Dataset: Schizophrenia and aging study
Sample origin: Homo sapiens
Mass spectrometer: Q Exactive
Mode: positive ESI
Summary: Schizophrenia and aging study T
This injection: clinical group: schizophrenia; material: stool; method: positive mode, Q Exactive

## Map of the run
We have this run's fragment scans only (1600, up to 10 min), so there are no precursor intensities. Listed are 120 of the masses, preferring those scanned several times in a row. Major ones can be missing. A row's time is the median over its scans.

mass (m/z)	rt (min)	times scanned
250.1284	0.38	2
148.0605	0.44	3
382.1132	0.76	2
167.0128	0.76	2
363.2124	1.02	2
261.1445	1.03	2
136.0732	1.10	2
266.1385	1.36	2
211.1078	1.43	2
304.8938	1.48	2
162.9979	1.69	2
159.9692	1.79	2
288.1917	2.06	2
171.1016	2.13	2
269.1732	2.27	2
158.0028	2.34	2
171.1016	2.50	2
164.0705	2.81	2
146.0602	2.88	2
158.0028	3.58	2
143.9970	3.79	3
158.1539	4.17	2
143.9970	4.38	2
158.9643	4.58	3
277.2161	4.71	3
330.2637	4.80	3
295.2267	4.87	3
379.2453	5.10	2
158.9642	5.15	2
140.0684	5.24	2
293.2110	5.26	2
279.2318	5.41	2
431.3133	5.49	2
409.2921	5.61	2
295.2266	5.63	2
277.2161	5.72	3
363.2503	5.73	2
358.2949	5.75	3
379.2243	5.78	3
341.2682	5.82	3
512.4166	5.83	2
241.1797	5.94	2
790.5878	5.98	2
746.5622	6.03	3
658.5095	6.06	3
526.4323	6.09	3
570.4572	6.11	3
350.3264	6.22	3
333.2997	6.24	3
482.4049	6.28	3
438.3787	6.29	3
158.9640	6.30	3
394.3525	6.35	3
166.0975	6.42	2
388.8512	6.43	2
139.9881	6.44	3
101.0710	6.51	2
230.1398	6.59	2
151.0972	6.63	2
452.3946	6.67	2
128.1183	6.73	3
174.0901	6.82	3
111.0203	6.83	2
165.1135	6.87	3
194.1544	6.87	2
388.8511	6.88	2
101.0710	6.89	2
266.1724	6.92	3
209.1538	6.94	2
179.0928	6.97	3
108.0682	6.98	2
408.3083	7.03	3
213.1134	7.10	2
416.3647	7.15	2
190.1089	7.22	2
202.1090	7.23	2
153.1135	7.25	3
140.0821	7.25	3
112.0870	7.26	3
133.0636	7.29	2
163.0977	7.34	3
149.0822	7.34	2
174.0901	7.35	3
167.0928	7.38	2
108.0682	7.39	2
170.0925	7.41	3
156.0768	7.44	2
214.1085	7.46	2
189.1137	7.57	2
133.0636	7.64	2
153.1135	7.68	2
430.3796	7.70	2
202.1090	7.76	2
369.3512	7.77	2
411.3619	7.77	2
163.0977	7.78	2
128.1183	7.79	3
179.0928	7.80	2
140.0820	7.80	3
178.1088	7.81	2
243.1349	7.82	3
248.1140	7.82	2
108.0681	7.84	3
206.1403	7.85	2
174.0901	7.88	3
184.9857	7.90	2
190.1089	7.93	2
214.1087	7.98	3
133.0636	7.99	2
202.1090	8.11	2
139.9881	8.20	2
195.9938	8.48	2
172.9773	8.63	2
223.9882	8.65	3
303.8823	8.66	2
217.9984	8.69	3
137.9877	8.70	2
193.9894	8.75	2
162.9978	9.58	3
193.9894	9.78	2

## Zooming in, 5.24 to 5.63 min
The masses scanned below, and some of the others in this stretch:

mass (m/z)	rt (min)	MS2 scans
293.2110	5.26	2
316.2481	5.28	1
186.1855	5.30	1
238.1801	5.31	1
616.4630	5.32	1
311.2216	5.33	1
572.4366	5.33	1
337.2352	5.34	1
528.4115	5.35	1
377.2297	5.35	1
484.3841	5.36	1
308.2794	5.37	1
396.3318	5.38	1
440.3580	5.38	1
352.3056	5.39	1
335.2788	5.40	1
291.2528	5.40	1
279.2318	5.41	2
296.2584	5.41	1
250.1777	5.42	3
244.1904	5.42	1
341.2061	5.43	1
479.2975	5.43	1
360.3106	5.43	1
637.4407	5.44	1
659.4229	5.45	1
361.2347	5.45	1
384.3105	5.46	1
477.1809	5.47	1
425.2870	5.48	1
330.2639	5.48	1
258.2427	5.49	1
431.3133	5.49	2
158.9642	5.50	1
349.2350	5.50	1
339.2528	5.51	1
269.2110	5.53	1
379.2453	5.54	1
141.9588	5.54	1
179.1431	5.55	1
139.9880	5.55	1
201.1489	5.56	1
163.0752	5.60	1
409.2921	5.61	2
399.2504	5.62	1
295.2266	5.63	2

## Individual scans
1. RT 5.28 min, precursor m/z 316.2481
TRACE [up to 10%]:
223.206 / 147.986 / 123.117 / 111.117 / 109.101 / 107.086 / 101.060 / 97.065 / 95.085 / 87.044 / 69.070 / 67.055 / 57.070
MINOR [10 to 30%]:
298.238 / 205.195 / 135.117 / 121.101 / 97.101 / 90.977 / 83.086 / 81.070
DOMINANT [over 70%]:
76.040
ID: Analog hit: 3-hydroxyhexadecanoyl glycine | CCCCCCCCCCCCCC(O)CC(=O)NCC(=O)O | [M+H]+ | delta -14.0157 | -CH2. Likely C17H33NO4, observed as [M+H]+. Most simply one CH2 fewer (demethylated form or lower homolog), position undetermined. The link is tentative.
Annotated peaks: 298.238 C17H32NO3+ (loss of H2O) | 223.206 C15H27O+ (loss of C2H7NO3) | 205.195 C15H25+ | 135.117 C10H15+ | 123.117 C9H15+ (loss of C8H19NO4) | 121.101 C9H13+ | 111.117 C8H15+ | 109.101 C8H13+ | 107.086 C8H11+ | 97.101 C7H13+ | 97.065 C6H9O+ | 95.085 C7H11+ | 83.086 C6H11+ | 81.070 C6H9+ | 76.040 C2H6NO2+ | 69.070 C5H9+ | 67.055 C5H7+ | 57.070 C4H9+

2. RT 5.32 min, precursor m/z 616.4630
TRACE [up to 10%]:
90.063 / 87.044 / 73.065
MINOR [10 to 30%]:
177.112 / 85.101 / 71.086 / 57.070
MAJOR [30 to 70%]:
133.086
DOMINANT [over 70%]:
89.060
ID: Likely formula C30H62O11 ([M+NH4]+, ion C30H66NO11+). Estimated probability 0.98. Class: Organooxygen compounds.
Annotated peaks: 177.112 C8H17O4+ | 133.086 C6H13O3+ | 89.060 C4H9O2+ | 87.044 C4H7O2+ | 85.101 C6H13+ | 73.065 C4H9O+ | 71.086 C5H11+ | 57.070 C4H9+
Chance of each structure for C30H62O11 [M+NH4]+: CCCCCCCCCCOCCOCCOCCOCCOCCOCCOCCOCCOCCOCCO: 46% | something else: 54%

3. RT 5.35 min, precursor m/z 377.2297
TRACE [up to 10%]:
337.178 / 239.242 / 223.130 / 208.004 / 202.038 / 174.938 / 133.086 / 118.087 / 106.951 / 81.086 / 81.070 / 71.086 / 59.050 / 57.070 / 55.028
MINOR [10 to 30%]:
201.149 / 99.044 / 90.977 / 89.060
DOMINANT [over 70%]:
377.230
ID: Ion formula probably C20H34NaO5+. Another ion of the same compound would help confirm this. Estimated probability 0.79.
Annotated peaks: 377.230 C20H34NaO5+ (precursor) | 223.130 C11H20NaO3+ (loss of C9H14O2) | 201.149 C11H21O3+ (loss of C9H13NaO2) | 99.044 C5H7O2+ | 81.070 C6H9+ | 71.086 C5H11+ | 59.050 C3H7O+ | 57.070 C4H9+

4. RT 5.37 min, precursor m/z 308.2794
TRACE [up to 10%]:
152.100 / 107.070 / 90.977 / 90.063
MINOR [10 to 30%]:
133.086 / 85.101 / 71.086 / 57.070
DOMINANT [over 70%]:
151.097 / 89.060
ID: Likely formula C16H34O4 ([M+NH4]+, ion C16H38NO4+). Estimated probability 0.98. Class: Organooxygen compounds.
Annotated peaks: 151.097 C6H15O4+ (loss of C10H23N) | 107.070 C4H11O3+ | 85.101 C6H13+ | 71.086 C5H11+ | 57.070 C4H9+
Chance of each structure for C16H34O4 [M+NH4]+: 2-[2-(2-decoxyethoxy)ethoxy]ethanol, CCCCCCCCCCOCCOCCOCCO: 49% | 2-[2-[2-(8-methylnonoxy)ethoxy]ethoxy]ethanol, CC(C)CCCCCCCOCCOCCOCCO: 14% | 2-[2-[2-(3-methylnonoxy)ethoxy]ethoxy]ethanol, CCCCCCC(C)CCOCCOCCOCCO: 6% | 2-[2-[2-(7-methylnonoxy)ethoxy]ethoxy]ethanol, CCC(C)CCCCCCOCCOCCOCCO: 4% | something else: 27%

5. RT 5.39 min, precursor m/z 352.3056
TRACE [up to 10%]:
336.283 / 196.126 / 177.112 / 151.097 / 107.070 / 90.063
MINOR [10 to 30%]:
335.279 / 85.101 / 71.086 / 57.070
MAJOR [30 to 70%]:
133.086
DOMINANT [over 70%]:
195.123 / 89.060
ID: Likely formula C18H38O5 ([M+NH4]+, ion C18H42NO5+). Estimated probability 0.96. Class: Organooxygen compounds.
Annotated peaks: 335.279 C18H39O5+ (loss of NH3) | 195.123 C8H19O5+ (loss of C10H23N) | 151.097 C6H15O4+ | 107.070 C4H11O3+ | 85.101 C6H13+ | 71.086 C5H11+ | 57.070 C4H9+
Chance of each structure for C18H38O5 [M+NH4]+: 2-[2-[2-(2-decoxyethoxy)ethoxy]ethoxy]ethanol, CCCCCCCCCCOCCOCCOCCOCCO: 37% | 2-[2-[2-[2-(8-methylnonoxy)ethoxy]ethoxy]ethoxy]ethanol, CC(C)CCCCCCCOCCOCCOCCOCCO: 5% | something else: 58%

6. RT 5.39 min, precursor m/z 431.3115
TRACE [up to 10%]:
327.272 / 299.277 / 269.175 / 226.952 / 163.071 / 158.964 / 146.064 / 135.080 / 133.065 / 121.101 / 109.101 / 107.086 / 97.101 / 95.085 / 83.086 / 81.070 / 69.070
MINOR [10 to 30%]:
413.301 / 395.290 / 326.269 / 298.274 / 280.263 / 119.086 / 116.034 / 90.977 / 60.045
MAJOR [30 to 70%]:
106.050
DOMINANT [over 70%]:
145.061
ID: Likely formula C22H42N2O6 ([M+H]+, ion C22H43N2O6+). Estimated probability 0.98. Class: Carboxylic acids and derivatives.
Annotated peaks: 413.301 C22H41N2O5+ (loss of H2O) | 395.290 C22H39N2O4+ (loss of 2 H2O) | 326.269 C19H36NO3+ (loss of C3H7NO3) | 298.274 C18H36NO2+ (loss of C4H7NO4) | 280.263 C18H34NO+ (loss of C4H9NO5) | 269.175 C15H25O4+ (loss of C7H18N2O2) | 163.071 C5H11N2O4+ | 145.061 C5H9N2O3+ | 135.080 C9H11O+ | 133.065 C9H9O+ | 121.101 C9H13+ | 119.086 C9H11+ | 116.034 C4H6NO3+ | 109.101 C8H13+ | 107.086 C8H11+ | 106.050 C3H8NO3+ | 97.101 C7H13+ | 95.085 C7H11+ | 83.086 C6H11+ | 81.070 C6H9+ | 69.070 C5H9+ | 60.045 C2H6NO+

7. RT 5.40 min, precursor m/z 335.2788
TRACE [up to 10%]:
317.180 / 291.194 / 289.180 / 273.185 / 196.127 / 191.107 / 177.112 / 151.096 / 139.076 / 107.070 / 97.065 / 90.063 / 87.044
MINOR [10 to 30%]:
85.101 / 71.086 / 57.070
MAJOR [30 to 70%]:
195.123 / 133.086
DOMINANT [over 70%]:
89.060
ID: Elutes with scan 5, and together they fit one molecule, C18H38O5, as [M+NH4]+ there and [M+H]+ here. [M+H]+ of C18H38O5; a weak lead is 2-[2-[2-(2-decoxyethoxy)ethoxy]ethoxy]ethanol, CCCCCCCCCCOCCOCCOCCOCCO or something close to it. Estimated probability 0.67. Class: Organooxygen compounds.
Annotated peaks: 195.123 C8H19O5+ (loss of C10H20) | 151.096 C6H15O4+ (loss of C12H24O) | 139.076 C8H11O2+ | 107.070 C4H11O3+ | 97.065 C6H9O+ | 87.044 C4H7O2+ | 85.101 C6H13+ | 71.086 C5H11+ | 57.070 C4H9+

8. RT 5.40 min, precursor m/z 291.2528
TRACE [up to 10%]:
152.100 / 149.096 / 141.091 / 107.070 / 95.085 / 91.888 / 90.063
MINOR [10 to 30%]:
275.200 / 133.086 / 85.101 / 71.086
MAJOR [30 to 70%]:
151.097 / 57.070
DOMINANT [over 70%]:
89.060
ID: Elutes with scan 4, and together they fit one molecule, C16H34O4, as [M+NH4]+ there and [M+H]+ here. [M+H]+ of C16H34O4; a weak lead is 2-[2-(2-decoxyethoxy)ethoxy]ethanol, CCCCCCCCCCOCCOCCOCCO or something close to it. Estimated probability 0.51. Class: Organooxygen compounds.
Annotated peaks: 151.097 C6H15O4+ (loss of C10H20) | 141.091 C8H13O2+ | 107.070 C4H11O3+ (loss of C12H24O) | 95.085 C7H11+ | 85.101 C6H13+ | 71.086 C5H11+ | 57.070 C4H9+
Chance of each structure for C16H34O4 [M+H]+: 2-[2-(2-decoxyethoxy)ethoxy]ethanol, CCCCCCCCCCOCCOCCOCCO: 43% | something else: 57%

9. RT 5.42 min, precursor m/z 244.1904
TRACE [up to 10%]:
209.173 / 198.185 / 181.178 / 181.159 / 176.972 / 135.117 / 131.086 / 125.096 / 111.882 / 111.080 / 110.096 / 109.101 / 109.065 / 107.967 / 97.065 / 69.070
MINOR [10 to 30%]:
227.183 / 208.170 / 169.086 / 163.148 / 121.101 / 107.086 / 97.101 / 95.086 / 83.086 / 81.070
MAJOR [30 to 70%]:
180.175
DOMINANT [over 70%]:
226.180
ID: Likely formula C13H25NO3 ([M+H]+, ion C13H26NO3+). Estimated probability 0.95. Class: Fatty Acyls.
Annotated peaks: 226.180 C13H24NO2+ (loss of H2O) | 208.170 C13H22NO+ (loss of 2 H2O) | 198.185 C12H24NO+ (loss of CH2O2) | 181.159 C12H21O+ (loss of CH5NO2) | 180.175 C12H22N+ (loss of CH2O2 + H2O) | 163.148 C12H19+ | 135.117 C10H15+ | 131.086 C10H11+ | 125.096 C8H13O+ (loss of C5H13NO2) | 121.101 C9H13+ | 111.080 C7H11O+ (loss of C6H15NO2) | 110.096 C7H12N+ (loss of C6H14O3) | 109.101 C8H13+ (loss of C5H13NO3) | 109.065 C7H9O+ | 107.086 C8H11+ | 97.101 C7H13+ (loss of C6H13NO3) | 97.065 C6H9O+ (loss of C7H17NO2) | 95.086 C7H11+ (loss of C6H15NO3) | 83.086 C6H11+ (loss of C7H15NO3) | 81.070 C6H9+ (loss of C7H17NO3) | 69.070 C5H9+ (loss of C8H17NO3)
Chance of each structure for C13H25NO3 [M+H]+: 13-amino-13-oxotridecanoic acid, NC(=O)CCCCCCCCCCCC(=O)O (in silico): 21% | something else: 79%

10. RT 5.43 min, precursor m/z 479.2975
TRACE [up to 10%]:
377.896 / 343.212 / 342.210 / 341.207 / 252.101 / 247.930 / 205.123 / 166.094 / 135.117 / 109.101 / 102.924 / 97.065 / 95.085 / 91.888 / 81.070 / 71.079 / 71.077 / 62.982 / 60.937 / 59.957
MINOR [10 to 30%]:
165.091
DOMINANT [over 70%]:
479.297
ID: Small ions: 135.117 C10H15+, 109.101 C8H13+, 97.065 C6H9O+, 95.085 C7H11+, 81.070 C6H9+. Formula: undetermined. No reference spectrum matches.

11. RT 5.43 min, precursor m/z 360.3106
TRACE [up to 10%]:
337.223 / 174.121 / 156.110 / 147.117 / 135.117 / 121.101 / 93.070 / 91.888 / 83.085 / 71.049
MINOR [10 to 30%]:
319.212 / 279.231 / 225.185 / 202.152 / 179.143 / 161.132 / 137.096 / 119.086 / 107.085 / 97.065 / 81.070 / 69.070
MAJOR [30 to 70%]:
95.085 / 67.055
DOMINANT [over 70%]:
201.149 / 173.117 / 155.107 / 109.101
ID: Likely formula C20H38O4 ([M+NH4]+, ion C20H42NO4+). Estimated probability 0.77.
Annotated peaks: 279.231 C18H31O2+ | 201.149 C11H21O3+ (loss of C9H21NO) | 179.143 C12H19O+ | 173.117 C9H17O3+ (loss of C11H25NO) | 161.132 C12H17+ | 155.107 C9H15O2+ | 147.117 C11H15+ | 137.096 C9H13O+ | 135.117 C10H15+ | 121.101 C9H13+ | 119.086 C9H11+ | 109.101 C8H13+ | 107.085 C8H11+ | 97.065 C6H9O+ | 95.085 C7H11+ | 93.070 C7H9+ | 83.085 C6H11+ | 81.070 C6H9+ | 71.049 C4H7O+ | 69.070 C5H9+ | 67.055 C5H7+

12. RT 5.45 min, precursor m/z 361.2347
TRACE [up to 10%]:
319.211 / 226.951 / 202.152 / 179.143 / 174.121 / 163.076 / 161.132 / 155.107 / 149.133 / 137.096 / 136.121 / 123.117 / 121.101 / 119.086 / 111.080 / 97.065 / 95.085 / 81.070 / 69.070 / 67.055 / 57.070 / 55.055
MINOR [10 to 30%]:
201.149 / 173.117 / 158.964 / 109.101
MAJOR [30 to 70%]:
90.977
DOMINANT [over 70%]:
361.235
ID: The ion is C20H34NaO4+. Another ion of the same compound would help confirm this. Estimated probability 0.98.
Annotated peaks: 361.235 C20H34NaO4+ (precursor) | 201.149 C11H21O3+ (loss of C9H13NaO) | 179.143 C12H19O+ (loss of C8H15NaO3) | 173.117 C9H17O3+ (loss of C11H17NaO) | 163.076 C10H11O2+ | 161.132 C12H17+ | 155.107 C9H15O2+ | 149.133 C11H17+ | 137.096 C9H13O+ | 123.117 C9H15+ | 121.101 C9H13+ | 119.086 C9H11+ | 111.080 C7H11O+ | 109.101 C8H13+ | 97.065 C6H9O+ | 95.085 C7H11+ | 81.070 C6H9+ | 69.070 C5H9+ | 67.055 C5H7+ | 57.070 C4H9+ | 55.055 C4H7+

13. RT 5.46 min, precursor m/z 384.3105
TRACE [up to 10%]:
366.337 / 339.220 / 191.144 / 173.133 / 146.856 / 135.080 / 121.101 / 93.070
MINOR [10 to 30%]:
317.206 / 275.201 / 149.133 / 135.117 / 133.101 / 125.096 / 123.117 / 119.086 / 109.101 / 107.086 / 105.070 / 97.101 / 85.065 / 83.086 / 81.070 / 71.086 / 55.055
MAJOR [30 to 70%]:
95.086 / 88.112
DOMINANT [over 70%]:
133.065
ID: Ion formula probably C22H42NO4+. Another ion of the same compound would help confirm this. Estimated probability 0.65.
Annotated peaks: 191.144 C13H19O+ | 173.133 C13H17+ | 149.133 C11H17+ | 135.117 C10H15+ | 135.080 C9H11O+ | 133.101 C10H13+ | 133.065 C9H9O+ | 125.096 C8H13O+ | 123.117 C9H15+ | 121.101 C9H13+ | 119.086 C9H11+ | 109.101 C8H13+ | 107.086 C8H11+ | 105.070 C8H9+ | 97.101 C7H13+ | 95.086 C7H11+ | 93.070 C7H9+ | 88.112 C5H14N+ | 85.065 C5H9O+ | 83.086 C6H11+ | 81.070 C6H9+ | 71.086 C5H11+ | 55.055 C4H7+

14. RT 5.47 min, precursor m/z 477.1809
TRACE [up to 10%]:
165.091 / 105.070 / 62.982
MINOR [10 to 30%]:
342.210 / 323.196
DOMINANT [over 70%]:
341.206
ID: Small ions: 165.091 C10H13O2+, 105.070 C8H9+. Formula: undetermined. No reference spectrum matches.

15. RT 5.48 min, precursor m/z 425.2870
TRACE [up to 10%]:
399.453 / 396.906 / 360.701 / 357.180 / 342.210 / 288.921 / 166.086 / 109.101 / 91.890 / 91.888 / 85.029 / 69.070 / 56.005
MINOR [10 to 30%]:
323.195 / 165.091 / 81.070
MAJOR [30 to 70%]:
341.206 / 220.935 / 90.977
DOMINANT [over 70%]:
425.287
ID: Small ions: 166.086 C9H12NO2+, 165.091 C10H13O2+, 109.101 C8H13+, 85.029 C4H5O2+, 81.070 C6H9+, 69.070 C5H9+. Formula: undetermined. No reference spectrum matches.

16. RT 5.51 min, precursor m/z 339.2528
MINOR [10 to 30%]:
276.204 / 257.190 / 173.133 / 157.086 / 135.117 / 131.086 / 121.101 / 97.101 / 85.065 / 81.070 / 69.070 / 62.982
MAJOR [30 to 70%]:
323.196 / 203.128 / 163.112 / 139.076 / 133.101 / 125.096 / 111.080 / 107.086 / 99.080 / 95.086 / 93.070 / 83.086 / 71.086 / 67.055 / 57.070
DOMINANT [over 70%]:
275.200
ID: The ion is C20H35O4+. Estimated probability 1.00.
Annotated peaks: 275.200 C18H27O2+ | 257.190 C18H25O+ | 203.128 C10H19O4+ (loss of C10H16) | 173.133 C13H17+ | 163.112 C11H15O+ (loss of C9H20O3) | 157.086 C8H13O3+ (loss of C12H22O) | 139.076 C8H11O2+ | 135.117 C10H15+ | 133.101 C10H13+ | 131.086 C10H11+ | 125.096 C8H13O+ | 121.101 C9H13+ | 111.080 C7H11O+ | 107.086 C8H11+ | 99.080 C6H11O+ | 97.101 C7H13+ | 95.086 C7H11+ | 93.070 C7H9+ | 85.065 C5H9O+ | 83.086 C6H11+ | 81.070 C6H9+ | 71.086 C5H11+ | 69.070 C5H9+ | 67.055 C5H7+ | 57.070 C4H9+

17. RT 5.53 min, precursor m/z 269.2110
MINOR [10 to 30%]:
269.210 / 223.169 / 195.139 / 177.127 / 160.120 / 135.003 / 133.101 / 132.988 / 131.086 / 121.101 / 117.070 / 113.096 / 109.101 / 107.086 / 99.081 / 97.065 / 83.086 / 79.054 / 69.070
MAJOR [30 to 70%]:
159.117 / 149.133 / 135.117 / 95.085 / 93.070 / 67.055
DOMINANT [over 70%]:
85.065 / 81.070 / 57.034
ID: Ion formula probably C16H29O3+. Estimated probability 0.86.
Annotated peaks: 269.210 C16H29O3+ (precursor) | 223.169 C14H23O2+ (loss of C2H6O) | 195.139 C12H19O2+ (loss of C4H10O) | 149.133 C11H17+ (loss of C5H12O3) | 135.117 C10H15+ (loss of C6H14O3) | 133.101 C10H13+ | 131.086 C10H11+ | 121.101 C9H13+ (loss of C7H16O3) | 117.070 C9H9+ | 113.096 C7H13O+ (loss of C9H16O2) | 109.101 C8H13+ (loss of C8H16O3) | 107.086 C8H11+ (loss of C8H18O3) | 99.081 C6H11O+ (loss of C10H18O2) | 97.065 C6H9O+ (loss of C10H20O2) | 95.085 C7H11+ (loss of C9H18O3) | 93.070 C7H9+ (loss of C9H20O3) | 85.065 C5H9O+ (loss of C11H20O2) | 83.086 C6H11+ (loss of C10H18O3) | 81.070 C6H9+ (loss of C10H20O3) | 79.054 C6H7+ (loss of C10H22O3) | 69.070 C5H9+ | 67.055 C5H7+ | 57.034 C3H5O+

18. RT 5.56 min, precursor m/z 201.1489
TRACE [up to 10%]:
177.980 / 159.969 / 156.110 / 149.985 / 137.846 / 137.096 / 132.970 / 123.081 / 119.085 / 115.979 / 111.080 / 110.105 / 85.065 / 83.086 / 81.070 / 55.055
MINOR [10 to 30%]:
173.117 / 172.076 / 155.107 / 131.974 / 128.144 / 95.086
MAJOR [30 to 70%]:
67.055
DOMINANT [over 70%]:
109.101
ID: Likely formula C11H20O3 ([M+H]+, ion C11H21O3+). Estimated probability 0.93.
Annotated peaks: 173.117 C9H17O3+ (loss of C2H4) | 155.107 C9H15O2+ (loss of C2H6O) | 137.096 C9H13O+ | 123.081 C8H11O+ | 119.085 C9H11+ | 111.080 C7H11O+ (loss of C4H10O2) | 109.101 C8H13+ (loss of C3H8O3) | 95.086 C7H11+ (loss of C4H10O3) | 85.065 C5H9O+ (loss of C6H12O2) | 83.086 C6H11+ (loss of C5H10O3) | 81.070 C6H9+ (loss of C5H12O3) | 67.055 C5H7+ (loss of C6H14O3) | 55.055 C4H7+ (loss of C7H14O3)
Chance of each structure for C11H20O3 [M+H]+: Ethyl 9-oxononanoate, CCOC(=O)CCCCCCCC=O: 14% | something else: 86%

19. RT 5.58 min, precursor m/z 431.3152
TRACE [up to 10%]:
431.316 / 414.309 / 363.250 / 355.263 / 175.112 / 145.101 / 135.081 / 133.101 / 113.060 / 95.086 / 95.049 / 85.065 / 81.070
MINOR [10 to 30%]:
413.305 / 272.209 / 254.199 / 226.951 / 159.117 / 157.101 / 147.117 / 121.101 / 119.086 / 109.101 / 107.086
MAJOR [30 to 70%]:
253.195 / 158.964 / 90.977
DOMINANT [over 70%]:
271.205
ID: Likely formula C27H42O4 ([M+H]+, ion C27H43O4+). Estimated probability 0.96. Class: Steroids and steroid derivatives.
Annotated peaks: 431.316 C27H43O4+ (precursor) | 413.305 C27H41O3+ (loss of H2O) | 355.263 C24H35O2+ (loss of C3H8O2) | 271.205 C19H27O+ (loss of C8H16O3) | 253.195 C19H25+ (loss of C8H18O4) | 175.112 C12H15O+ | 159.117 C12H15+ | 157.101 C12H13+ | 147.117 C11H15+ | 145.101 C11H13+ | 135.081 C9H11O+ | 133.101 C10H13+ | 121.101 C9H13+ | 119.086 C9H11+ | 113.060 C6H9O2+ | 109.101 C8H13+ | 107.086 C8H11+ | 95.086 C7H11+ | 95.049 C6H7O+ | 85.065 C5H9O+ | 81.070 C6H9+

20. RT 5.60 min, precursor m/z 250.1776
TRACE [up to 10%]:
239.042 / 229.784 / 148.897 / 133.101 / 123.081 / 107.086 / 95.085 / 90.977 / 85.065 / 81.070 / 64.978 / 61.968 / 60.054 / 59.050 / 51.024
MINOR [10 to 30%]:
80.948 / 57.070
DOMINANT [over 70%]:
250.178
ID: The ion is C13H25NNaO2+. Another ion of the same compound would help confirm this. Estimated probability 0.98.
Annotated peaks: 250.178 C13H25NNaO2+ (precursor) | 133.101 C10H13+ | 123.081 C8H11O+ | 107.086 C8H11+ | 95.085 C7H11+ (loss of C6H14NNaO2) | 85.065 C5H9O+ (loss of C8H16NNaO) | 81.070 C6H9+ (loss of C7H16NNaO2) | 59.050 C3H7O+ (loss of C10H18NNaO) | 57.070 C4H9+ (loss of C9H16NNaO2)

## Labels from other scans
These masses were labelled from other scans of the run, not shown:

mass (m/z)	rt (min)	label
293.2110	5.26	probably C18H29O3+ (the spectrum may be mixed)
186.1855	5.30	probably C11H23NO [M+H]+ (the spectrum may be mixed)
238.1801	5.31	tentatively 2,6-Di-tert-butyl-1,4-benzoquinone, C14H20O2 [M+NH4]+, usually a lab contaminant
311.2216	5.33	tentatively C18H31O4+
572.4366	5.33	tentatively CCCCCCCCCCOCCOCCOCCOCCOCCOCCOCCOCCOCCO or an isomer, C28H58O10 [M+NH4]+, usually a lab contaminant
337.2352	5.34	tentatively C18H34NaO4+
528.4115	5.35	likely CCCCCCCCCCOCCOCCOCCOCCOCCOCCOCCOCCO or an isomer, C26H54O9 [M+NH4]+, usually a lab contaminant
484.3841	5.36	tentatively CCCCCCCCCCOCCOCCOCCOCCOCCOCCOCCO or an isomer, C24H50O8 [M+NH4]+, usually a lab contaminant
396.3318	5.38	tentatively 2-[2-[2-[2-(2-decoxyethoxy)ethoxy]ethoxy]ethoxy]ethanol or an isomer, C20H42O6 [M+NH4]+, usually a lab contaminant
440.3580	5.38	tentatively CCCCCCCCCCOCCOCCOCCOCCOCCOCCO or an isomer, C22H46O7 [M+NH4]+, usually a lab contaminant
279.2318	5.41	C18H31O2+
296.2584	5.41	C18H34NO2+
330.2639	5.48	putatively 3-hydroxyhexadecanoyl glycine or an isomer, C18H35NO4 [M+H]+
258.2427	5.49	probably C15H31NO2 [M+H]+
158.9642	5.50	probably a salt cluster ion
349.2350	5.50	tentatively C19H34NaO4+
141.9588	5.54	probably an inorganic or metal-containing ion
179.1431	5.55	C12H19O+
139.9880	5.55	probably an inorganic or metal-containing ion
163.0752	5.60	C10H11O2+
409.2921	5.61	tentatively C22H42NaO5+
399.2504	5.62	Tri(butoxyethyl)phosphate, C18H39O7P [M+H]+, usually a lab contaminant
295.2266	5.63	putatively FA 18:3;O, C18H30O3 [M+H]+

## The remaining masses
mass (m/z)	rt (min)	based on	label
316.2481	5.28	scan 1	probably C17H33NO4 [M+H]+
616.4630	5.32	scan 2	probably C30H62O11 [M+NH4]+, in a PEG-type series, so probably a contaminant
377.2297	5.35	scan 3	tentatively C20H34NaO5+
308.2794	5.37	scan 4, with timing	probably [M+NH4]+ of the molecule that gives 291.2528 (tentatively 2-[2-(2-decoxyethoxy)ethoxy]ethanol or an isomer), usually a lab contaminant
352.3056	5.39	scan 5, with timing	probably [M+NH4]+ of the molecule that gives 335.2788 (C18H38O5), usually a lab contaminant
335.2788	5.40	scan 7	tentatively 2-[2-[2-(2-decoxyethoxy)ethoxy]ethoxy]ethanol or an isomer, C18H38O5 [M+H]+, usually a lab contaminant
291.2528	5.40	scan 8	tentatively 2-[2-(2-decoxyethoxy)ethoxy]ethanol or an isomer, C16H34O4 [M+H]+, usually a lab contaminant
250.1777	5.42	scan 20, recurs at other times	probably C13H25NNaO2+ (perhaps background, or a peak's tail)
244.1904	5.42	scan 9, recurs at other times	probably C13H25NO3 [M+H]+ (perhaps background, or a peak's tail)
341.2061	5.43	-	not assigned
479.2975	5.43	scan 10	not assigned
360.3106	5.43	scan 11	probably C20H38O4 [M+NH4]+
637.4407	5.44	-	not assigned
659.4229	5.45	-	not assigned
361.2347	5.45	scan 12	probably C20H34NaO4+
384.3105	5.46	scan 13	tentatively C22H42NO4+
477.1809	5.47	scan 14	not assigned
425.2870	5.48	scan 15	not assigned
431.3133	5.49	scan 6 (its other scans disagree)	probably C22H42N2O6 [M+H]+
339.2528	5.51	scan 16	C20H35O4+
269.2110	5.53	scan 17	tentatively C16H29O3+
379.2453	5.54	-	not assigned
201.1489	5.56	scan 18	probably C11H20O3 [M+H]+

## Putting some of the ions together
- At 5.40 min, 2 masses probably come from one molecule, tentatively 2-[2-[2-(2-decoxyethoxy)ethoxy]ethoxy]ethanol or an isomer (C18H38O5), usually a lab contaminant: 335.2788 [M+H]+ and 352.3056 [M+NH4]+.
- At 5.40 min, 2 masses probably come from one molecule, tentatively 2-[2-(2-decoxyethoxy)ethoxy]ethanol or an isomer (C16H34O4), usually a lab contaminant: 291.2528 [M+H]+ and 308.2794 [M+NH4]+.